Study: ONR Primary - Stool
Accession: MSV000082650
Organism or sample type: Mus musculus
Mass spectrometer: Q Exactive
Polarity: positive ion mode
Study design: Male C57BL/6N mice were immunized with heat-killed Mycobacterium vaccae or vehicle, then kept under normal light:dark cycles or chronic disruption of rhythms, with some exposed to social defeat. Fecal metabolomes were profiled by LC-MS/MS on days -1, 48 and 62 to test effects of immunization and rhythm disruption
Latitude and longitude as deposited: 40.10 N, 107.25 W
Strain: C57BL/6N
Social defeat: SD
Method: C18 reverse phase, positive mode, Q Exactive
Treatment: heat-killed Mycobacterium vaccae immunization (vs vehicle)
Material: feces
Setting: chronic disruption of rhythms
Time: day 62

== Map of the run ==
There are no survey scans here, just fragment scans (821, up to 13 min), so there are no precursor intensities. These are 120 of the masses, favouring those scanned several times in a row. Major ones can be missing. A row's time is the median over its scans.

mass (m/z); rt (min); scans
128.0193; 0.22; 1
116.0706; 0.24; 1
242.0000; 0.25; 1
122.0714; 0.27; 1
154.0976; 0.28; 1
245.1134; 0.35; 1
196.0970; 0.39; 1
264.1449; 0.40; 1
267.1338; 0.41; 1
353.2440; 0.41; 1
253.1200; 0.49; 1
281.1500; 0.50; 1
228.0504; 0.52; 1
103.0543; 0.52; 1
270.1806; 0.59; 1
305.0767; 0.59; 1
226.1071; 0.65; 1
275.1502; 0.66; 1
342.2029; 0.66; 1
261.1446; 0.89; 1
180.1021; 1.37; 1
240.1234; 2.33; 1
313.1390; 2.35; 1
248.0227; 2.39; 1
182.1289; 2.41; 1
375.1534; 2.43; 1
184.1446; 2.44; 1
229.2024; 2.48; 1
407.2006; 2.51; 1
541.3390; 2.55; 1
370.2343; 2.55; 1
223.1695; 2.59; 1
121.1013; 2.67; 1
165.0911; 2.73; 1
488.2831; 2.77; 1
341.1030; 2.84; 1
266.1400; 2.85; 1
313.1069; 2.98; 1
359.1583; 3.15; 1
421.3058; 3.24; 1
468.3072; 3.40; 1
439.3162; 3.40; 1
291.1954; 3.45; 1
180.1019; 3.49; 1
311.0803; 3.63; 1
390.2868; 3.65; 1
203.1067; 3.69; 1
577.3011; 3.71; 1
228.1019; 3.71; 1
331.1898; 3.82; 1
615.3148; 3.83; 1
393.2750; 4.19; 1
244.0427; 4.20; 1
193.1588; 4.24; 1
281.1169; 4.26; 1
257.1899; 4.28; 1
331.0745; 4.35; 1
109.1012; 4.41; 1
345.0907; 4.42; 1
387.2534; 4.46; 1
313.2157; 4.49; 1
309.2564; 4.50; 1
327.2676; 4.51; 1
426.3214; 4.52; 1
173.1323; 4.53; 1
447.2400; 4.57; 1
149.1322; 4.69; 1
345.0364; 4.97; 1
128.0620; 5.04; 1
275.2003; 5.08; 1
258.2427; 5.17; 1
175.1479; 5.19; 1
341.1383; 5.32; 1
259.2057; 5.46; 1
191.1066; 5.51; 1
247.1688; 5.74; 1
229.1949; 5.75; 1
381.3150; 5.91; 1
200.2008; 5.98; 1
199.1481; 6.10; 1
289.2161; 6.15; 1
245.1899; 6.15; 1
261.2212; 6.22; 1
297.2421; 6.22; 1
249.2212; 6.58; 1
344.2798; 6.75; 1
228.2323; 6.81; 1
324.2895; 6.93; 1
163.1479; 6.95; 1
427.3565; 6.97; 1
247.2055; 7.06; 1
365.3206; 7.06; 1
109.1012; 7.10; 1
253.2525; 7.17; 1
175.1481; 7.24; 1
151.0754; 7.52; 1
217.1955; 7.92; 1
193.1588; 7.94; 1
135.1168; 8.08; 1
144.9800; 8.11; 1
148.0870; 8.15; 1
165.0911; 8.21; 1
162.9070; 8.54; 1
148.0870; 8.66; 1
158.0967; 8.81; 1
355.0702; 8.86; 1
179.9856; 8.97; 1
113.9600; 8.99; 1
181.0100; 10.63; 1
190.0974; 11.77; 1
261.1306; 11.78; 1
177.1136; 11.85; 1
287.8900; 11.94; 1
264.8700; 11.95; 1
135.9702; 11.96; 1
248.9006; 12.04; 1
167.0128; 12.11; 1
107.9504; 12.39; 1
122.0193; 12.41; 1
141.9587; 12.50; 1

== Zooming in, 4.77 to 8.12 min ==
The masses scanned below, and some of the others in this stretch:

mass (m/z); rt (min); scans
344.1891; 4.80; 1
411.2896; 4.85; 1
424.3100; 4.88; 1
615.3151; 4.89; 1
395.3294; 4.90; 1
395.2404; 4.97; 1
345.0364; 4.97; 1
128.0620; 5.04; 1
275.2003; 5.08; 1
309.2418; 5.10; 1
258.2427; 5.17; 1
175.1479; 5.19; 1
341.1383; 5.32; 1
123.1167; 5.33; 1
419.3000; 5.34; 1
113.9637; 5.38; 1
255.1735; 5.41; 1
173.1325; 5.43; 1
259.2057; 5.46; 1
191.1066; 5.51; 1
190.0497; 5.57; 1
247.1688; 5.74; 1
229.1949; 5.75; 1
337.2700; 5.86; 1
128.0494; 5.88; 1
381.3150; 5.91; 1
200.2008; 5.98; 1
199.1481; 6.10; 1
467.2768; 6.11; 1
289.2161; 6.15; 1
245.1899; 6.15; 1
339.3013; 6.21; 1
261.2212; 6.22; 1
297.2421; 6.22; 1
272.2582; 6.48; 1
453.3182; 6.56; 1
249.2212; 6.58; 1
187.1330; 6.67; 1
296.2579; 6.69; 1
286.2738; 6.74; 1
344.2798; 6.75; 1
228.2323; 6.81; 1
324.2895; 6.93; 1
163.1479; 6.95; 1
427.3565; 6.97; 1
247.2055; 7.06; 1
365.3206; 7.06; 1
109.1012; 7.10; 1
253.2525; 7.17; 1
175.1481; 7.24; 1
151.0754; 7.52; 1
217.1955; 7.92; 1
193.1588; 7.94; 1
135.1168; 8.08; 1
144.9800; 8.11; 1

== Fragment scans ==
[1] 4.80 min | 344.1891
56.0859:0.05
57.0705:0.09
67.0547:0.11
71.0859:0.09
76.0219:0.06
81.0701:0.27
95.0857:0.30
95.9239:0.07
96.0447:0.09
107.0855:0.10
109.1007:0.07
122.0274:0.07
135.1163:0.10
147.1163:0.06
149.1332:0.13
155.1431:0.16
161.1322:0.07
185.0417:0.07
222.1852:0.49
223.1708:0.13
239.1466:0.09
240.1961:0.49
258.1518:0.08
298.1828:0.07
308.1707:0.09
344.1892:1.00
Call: Likely formula C17H29NO4S ([M+H]+, ion C17H30NO4S+). Confidence 0.72.
Fragment ions: 57.0705 C4H9+ | 67.0547 C5H7+ | 71.0859 C5H11+ | 76.0219 C2H6NS+ | 81.0701 C6H9+ | 95.0857 C7H11+ | 96.0447 C5H6NO+ | 107.0855 C8H11+ | 109.1007 C8H13+ | 122.0274 C3H8NO2S+ | 135.1163 C10H15+ | 147.1163 C11H15+ | 149.1332 C11H17+ | 155.1431 C10H19O+ | 161.1322 C12H17+ | 185.0417 C12H9S+ | 222.1852 C14H24NO+ | 239.1466 C14H23OS+ | 240.1961 C14H26NO2+ | 258.1518 C13H24NO2S+ (C4H6O2 lost) | 298.1828 C16H28NO2S+ (CH2O2 lost) | 344.1892 C17H30NO4S+ (precursor)

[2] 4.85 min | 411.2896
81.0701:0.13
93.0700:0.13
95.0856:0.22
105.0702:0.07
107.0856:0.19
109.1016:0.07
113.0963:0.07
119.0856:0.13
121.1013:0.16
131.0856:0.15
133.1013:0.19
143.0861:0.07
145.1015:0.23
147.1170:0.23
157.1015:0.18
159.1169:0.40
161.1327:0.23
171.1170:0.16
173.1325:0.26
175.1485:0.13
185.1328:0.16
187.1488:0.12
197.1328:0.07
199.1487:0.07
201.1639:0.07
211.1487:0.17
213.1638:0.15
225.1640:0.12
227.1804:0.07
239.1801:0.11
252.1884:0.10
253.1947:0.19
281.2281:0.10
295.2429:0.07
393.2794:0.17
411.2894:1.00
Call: Ion formula C27H39O3+; adduct and structure open. Confidence 1.00.
Fragment ions: 81.0701 C6H9+ | 93.0700 C7H9+ | 95.0856 C7H11+ | 105.0702 C8H9+ | 107.0856 C8H11+ | 109.1016 C8H13+ | 113.0963 C7H13O+ | 119.0856 C9H11+ | 121.1013 C9H13+ | 131.0856 C10H11+ | 133.1013 C10H13+ | 143.0861 C11H11+ | 145.1015 C11H13+ | 147.1170 C11H15+ | 157.1015 C12H13+ | 159.1169 C12H15+ | 161.1327 C12H17+ | 171.1170 C13H15+ | 173.1325 C13H17+ | 175.1485 C13H19+ | 185.1328 C14H17+ | 187.1488 C14H19+ | 197.1328 C15H17+ | 199.1487 C15H19+ | 201.1639 C15H21+ | 211.1487 C16H19+ | 213.1638 C16H21+ | 225.1640 C17H21+ | 227.1804 C17H23+ | 239.1801 C18H23+ | 252.1884 C19H24+• | 253.1947 C19H25+ | 281.2281 C21H29+ | 295.2429 C22H31+ | 393.2794 C27H37O2+ (H2O lost) | 411.2894 C27H39O3+ (precursor)

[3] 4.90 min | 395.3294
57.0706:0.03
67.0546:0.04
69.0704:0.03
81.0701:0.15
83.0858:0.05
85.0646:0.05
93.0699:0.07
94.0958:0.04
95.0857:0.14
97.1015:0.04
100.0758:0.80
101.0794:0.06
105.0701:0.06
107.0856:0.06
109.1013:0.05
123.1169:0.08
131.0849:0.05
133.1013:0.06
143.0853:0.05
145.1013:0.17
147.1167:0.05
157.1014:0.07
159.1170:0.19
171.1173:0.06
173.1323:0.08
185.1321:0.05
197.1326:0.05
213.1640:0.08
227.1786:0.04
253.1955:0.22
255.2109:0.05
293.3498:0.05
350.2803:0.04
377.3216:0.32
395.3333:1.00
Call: Ion formula probably C28H43O+. A better scan would help confirm this. Confidence 0.77.
Fragment ions: 57.0706 C4H9+ | 67.0546 C5H7+ | 69.0704 C5H9+ | 81.0701 C6H9+ | 83.0858 C6H11+ | 85.0646 C5H9O+ | 93.0699 C7H9+ | 95.0857 C7H11+ | 97.1015 C7H13+ | 105.0701 C8H9+ | 107.0856 C8H11+ | 109.1013 C8H13+ | 123.1169 C9H15+ | 131.0849 C10H11+ | 133.1013 C10H13+ | 143.0853 C11H11+ | 145.1013 C11H13+ | 147.1167 C11H15+ | 157.1014 C12H13+ | 159.1170 C12H15+ | 171.1173 C13H15+ | 173.1323 C13H17+ | 185.1321 C14H17+ | 197.1326 C15H17+ | 213.1640 C16H21+ | 227.1786 C17H23+ | 253.1955 C19H25+ | 255.2109 C19H27+ | 377.3216 C28H41+ (H2O lost) | 395.3333 C28H43O+ (precursor)

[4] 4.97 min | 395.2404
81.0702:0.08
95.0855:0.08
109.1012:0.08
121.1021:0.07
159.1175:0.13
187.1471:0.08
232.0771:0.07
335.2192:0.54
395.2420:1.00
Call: Likely formula C20H36O6 ([M+Na]+, ion C20H36NaO6+). Confidence 0.93.
Fragment ions: 81.0702 C6H9+ | 95.0855 C7H11+ | 109.1012 C8H13+ | 121.1021 C9H13+ | 159.1175 C12H15+ | 335.2192 C18H32NaO4+ (C2H4O2 lost) | 395.2420 C20H36NaO6+ (precursor)

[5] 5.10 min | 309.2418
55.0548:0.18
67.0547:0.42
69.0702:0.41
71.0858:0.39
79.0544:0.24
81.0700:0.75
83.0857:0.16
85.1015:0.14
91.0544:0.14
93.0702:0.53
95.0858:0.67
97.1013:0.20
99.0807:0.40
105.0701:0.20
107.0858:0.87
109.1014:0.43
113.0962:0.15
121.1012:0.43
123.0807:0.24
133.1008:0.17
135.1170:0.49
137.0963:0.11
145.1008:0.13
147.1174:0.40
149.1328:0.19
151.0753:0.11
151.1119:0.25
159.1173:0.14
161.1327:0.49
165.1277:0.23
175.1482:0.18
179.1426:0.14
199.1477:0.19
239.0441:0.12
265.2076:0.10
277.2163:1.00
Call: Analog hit: FA 18:3;O | [M+H]+ | delta +14.0157 | +CH2. 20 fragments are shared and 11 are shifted. Likely C19H32O3, observed as [M+H]+. Reads as one more CH2 (methylated form or homolog). Treat the relationship as a lead only.
Fragment ions: 55.0548 C4H7+ | 67.0547 C5H7+ | 69.0702 C5H9+ | 71.0858 C5H11+ | 79.0544 C6H7+ | 81.0700 C6H9+ | 83.0857 C6H11+ | 85.1015 C6H13+ | 91.0544 C7H7+ | 93.0702 C7H9+ | 95.0858 C7H11+ | 97.1013 C7H13+ | 99.0807 C6H11O+ | 105.0701 C8H9+ | 107.0858 C8H11+ | 109.1014 C8H13+ | 113.0962 C7H13O+ | 121.1012 C9H13+ | 123.0807 C8H11O+ | 133.1008 C10H13+ | 135.1170 C10H15+ | 137.0963 C9H13O+ | 145.1008 C11H13+ | 147.1174 C11H15+ | 149.1328 C11H17+ | 151.1119 C10H15O+ | 159.1173 C12H15+ | 161.1327 C12H17+ | 165.1277 C11H17O+ | 175.1482 C13H19+ | 179.1426 C12H19O+ | 277.2163 C18H29O2+ (CH4O lost)

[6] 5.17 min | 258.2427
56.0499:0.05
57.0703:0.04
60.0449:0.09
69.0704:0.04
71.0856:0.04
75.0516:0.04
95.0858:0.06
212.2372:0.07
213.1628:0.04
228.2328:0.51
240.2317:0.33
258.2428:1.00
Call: Ion formula C15H32NO2+; adduct and structure open. Confidence 1.00.
Fragment ions: 56.0499 C3H6N+ | 57.0703 C4H9+ | 60.0449 C2H6NO+ | 69.0704 C5H9+ | 71.0856 C5H11+ | 95.0858 C7H11+ | 212.2372 C14H30N+ (CH2O2 lost) | 228.2328 C14H30NO+ (CH2O lost) | 240.2317 C15H30NO+ (H2O lost) | 258.2428 C15H32NO2+ (precursor)

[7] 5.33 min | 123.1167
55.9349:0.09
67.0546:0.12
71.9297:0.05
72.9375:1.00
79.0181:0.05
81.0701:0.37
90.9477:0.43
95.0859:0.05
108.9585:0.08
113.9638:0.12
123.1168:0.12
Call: Ion formula C9H15+; adduct and structure open. A better scan would help confirm this. Much of the strong signal is not assigned to this ion.

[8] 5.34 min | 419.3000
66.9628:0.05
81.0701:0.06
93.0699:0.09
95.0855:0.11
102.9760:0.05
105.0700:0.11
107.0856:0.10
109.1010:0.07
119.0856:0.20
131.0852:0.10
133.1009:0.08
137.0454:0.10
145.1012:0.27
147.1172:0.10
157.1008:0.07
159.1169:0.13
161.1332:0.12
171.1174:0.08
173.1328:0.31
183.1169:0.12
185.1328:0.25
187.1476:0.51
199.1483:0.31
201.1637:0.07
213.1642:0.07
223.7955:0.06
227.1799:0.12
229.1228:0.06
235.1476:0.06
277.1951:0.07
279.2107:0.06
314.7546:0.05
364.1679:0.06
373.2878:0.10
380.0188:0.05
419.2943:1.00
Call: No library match. Tentative formulas, best first: C22H43O7+ 0.79. The first would be C22H42O7 as [M+H]+. Assuming C22H43O7+: peaks explained: 229.1228 C15H17O2+, 227.1799 C17H23+, 213.1642 C16H21+, 201.1637 C15H21+, 199.1483 C15H19+, 187.1476 C14H19+, 185.1328 C14H17+, 183.1169 C14H15+, 173.1328 C13H17+, 171.1174 C13H15+, 161.1332 C12H17+, 159.1169 C12H15+, 157.1008 C12H13+, 147.1172 C11H15+, 145.1012 C11H13+, 137.0454 C4H9O5+, 133.1009 C10H13+, 131.0852 C10H11+, 119.0856 C9H11+, 109.1010 C8H13+, 107.0856 C8H11+, 105.0700 C8H9+, 95.0855 C7H11+, 93.0699 C7H9+, 81.0701 C6H9+.

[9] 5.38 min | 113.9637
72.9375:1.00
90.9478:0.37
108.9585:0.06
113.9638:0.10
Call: Probably not a sample metabolite as such: iron adduct ion, FeC2H4NO+. Confidence 0.97.

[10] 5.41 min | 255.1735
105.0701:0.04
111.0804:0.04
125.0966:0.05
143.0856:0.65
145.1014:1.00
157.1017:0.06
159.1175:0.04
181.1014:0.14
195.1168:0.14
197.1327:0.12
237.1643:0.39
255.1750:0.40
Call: Ion formula probably C18H23O+. Confidence 0.50.
Fragment ions: 105.0701 C8H9+ | 111.0804 C7H11O+ | 125.0966 C8H13O+ | 143.0856 C11H11+ | 145.1014 C11H13+ | 157.1017 C12H13+ (C6H10O lost) | 159.1175 C12H15+ (C6H8O lost) | 181.1014 C14H13+ (C4H10O lost) | 195.1168 C15H15+ (C3H8O lost) | 197.1327 C15H17+ (C3H6O lost) | 237.1643 C18H21+ (H2O lost) | 255.1750 C18H23O+ (precursor)

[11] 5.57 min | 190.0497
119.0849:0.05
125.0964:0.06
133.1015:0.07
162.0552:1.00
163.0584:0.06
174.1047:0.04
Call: Likely formula C10H7NO3 ([M+H]+, ion C10H8NO3+). Confidence 0.90.
Chance of each structure for C10H7NO3 [M+H]+: 23% Kynurenic acid, O=C(O)c1cc(=O)c2ccccc2[nH]1 | 6% 8-hydroxy-2-quinolinecarboxylic acid, O=C(O)c1ccc2cccc(O)c2n1 | 71% none of these
Fragment ions: 162.0552 C9H8NO2+ (CO lost)

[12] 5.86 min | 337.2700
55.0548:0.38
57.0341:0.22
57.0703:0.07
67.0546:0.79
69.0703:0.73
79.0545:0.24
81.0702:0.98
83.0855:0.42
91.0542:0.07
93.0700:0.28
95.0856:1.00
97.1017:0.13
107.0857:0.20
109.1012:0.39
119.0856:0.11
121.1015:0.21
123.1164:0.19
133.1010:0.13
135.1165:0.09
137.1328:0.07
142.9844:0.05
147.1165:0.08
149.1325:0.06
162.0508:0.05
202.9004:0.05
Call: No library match. No confident formula. Low-mass fragments fit 137.1328 C10H17+, 135.1165 C10H15+, 133.1010 C10H13+, 123.1164 C9H15+, 121.1015 C9H13+, 119.0856 C9H11+, 109.1012 C8H13+, 107.0857 C8H11+, 97.1017 C7H13+, 95.0856 C7H11+, 93.0700 C7H9+, 91.0542 C7H7+, 83.0855 C6H11+, 81.0702 C6H9+, 79.0545 C6H7+, 69.0703 C5H9+, 67.0546 C5H7+, 57.0703 C4H9+, 57.0341 C3H5O+, 55.0548 C4H7+.

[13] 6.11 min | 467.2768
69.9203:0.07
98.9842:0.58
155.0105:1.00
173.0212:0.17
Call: Ion formula probably C22H44O8P+. Confidence 0.81.
Fragment ions: 98.9842 H4O4P+ | 155.0105 C3H8O5P+ | 173.0212 C3H10O6P+

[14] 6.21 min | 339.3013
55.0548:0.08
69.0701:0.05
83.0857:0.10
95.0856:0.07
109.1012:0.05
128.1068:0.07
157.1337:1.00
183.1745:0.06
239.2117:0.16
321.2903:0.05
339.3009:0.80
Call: Ion formula C20H39N2O2+; adduct and structure open. Confidence 0.98.
Fragment ions: 55.0548 C4H7+ | 69.0701 C5H9+ | 83.0857 C6H11+ | 95.0856 C7H11+ | 109.1012 C8H13+ | 128.1068 C7H14NO+ | 157.1337 C8H17N2O+ | 183.1745 C12H23O+ | 239.2117 C14H27N2O+ | 321.2903 C20H37N2O+ (H2O lost) | 339.3009 C20H39N2O2+ (precursor)

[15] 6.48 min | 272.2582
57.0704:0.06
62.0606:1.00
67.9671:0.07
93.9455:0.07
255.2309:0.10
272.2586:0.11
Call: [M+H]+ of NAE 14:0, C16H33NO2 (rule-based lipid annotation). The spectrum gives chain length, not branching or attachment site.
Fragment ions: 57.0704 C4H9+ | 62.0606 C2H8NO+ | 272.2586 C16H34NO2+ (precursor)

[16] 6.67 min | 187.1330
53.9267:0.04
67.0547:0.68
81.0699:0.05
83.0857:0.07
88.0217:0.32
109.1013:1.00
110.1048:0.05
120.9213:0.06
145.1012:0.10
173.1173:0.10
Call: Ion formula C10H19O3+; adduct and structure open. Confidence 0.99.
Fragment ions: 67.0547 C5H7+ | 81.0699 C6H9+ | 83.0857 C6H11+ | 109.1013 C8H13+ (C2H6O3 lost) | 173.1173 C9H17O3+ (CH2 lost)

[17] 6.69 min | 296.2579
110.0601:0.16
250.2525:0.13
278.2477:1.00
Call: Likely formula C18H33NO2 ([M+H]+, ion C18H34NO2+). Confidence 0.83.
Fragment ions: 110.0601 C6H8NO+ | 250.2525 C17H32N+ (CH2O2 lost) | 278.2477 C18H32NO+ (H2O lost)

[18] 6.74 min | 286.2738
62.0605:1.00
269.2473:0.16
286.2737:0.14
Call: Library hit: Pentadecanoyl Ethanolamide; C17H35NO2; [M+H]+; CCCCCCCCCCCCCCC(=O)NCCO. Chain, branch and double-bond positions are not determined.
Fragment ions: 62.0605 C2H8NO+ | 269.2473 C17H33O2+ (NH3 lost) | 286.2737 C17H36NO2+ (precursor)

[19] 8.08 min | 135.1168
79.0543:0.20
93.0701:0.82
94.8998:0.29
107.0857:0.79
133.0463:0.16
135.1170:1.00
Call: Ion formula C10H15+; adduct and structure open. Confidence 0.99.
Fragment ions: 79.0543 C6H7+ (C4H8 lost) | 93.0701 C7H9+ (C3H6 lost) | 107.0857 C8H11+ (C2H4 lost) | 135.1170 C10H15+ (precursor)

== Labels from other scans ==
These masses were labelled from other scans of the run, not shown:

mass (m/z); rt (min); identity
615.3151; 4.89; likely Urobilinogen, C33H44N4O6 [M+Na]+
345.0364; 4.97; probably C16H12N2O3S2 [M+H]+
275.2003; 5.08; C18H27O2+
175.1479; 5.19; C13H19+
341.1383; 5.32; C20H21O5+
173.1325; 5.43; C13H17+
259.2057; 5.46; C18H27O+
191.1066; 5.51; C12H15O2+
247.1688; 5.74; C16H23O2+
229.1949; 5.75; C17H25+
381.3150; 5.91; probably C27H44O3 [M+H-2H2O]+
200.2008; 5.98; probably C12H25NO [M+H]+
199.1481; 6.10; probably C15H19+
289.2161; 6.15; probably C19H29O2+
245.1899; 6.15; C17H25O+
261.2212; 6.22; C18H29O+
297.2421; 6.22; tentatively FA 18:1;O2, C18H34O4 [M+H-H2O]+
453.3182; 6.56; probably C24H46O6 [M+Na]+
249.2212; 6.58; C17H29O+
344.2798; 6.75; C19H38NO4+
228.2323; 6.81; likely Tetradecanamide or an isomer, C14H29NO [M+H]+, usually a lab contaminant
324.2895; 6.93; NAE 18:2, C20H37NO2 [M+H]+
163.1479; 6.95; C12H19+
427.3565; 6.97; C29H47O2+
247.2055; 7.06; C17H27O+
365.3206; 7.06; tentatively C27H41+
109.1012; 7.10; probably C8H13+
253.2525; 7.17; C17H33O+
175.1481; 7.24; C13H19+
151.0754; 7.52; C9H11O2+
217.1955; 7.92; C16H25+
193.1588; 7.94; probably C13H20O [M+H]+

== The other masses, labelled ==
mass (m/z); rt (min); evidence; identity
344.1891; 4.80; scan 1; probably C17H29NO4S [M+H]+
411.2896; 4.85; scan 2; C27H39O3+
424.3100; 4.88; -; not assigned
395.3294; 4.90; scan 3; tentatively C28H43O+
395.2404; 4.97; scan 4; probably C20H36O6 [M+Na]+
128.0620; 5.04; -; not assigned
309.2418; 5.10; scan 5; probably C19H32O3 [M+H]+
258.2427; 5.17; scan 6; C15H32NO2+
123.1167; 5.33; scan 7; probably C9H15+ (the spectrum may be mixed)
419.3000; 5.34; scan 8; not assigned
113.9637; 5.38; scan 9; probably an iron adduct ion
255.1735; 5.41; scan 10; tentatively C18H23O+
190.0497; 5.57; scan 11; probably C10H7NO3 [M+H]+
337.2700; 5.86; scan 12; not assigned
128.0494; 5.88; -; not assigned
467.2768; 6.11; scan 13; tentatively C22H44O8P+
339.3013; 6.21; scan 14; C20H39N2O2+
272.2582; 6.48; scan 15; NAE 14:0, C16H33NO2 [M+H]+
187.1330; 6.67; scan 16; C10H19O3+
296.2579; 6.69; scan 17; probably C18H33NO2 [M+H]+
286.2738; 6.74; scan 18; putatively Pentadecanoyl Ethanolamide or an isomer, C17H35NO2 [M+H]+
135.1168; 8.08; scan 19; C10H15+
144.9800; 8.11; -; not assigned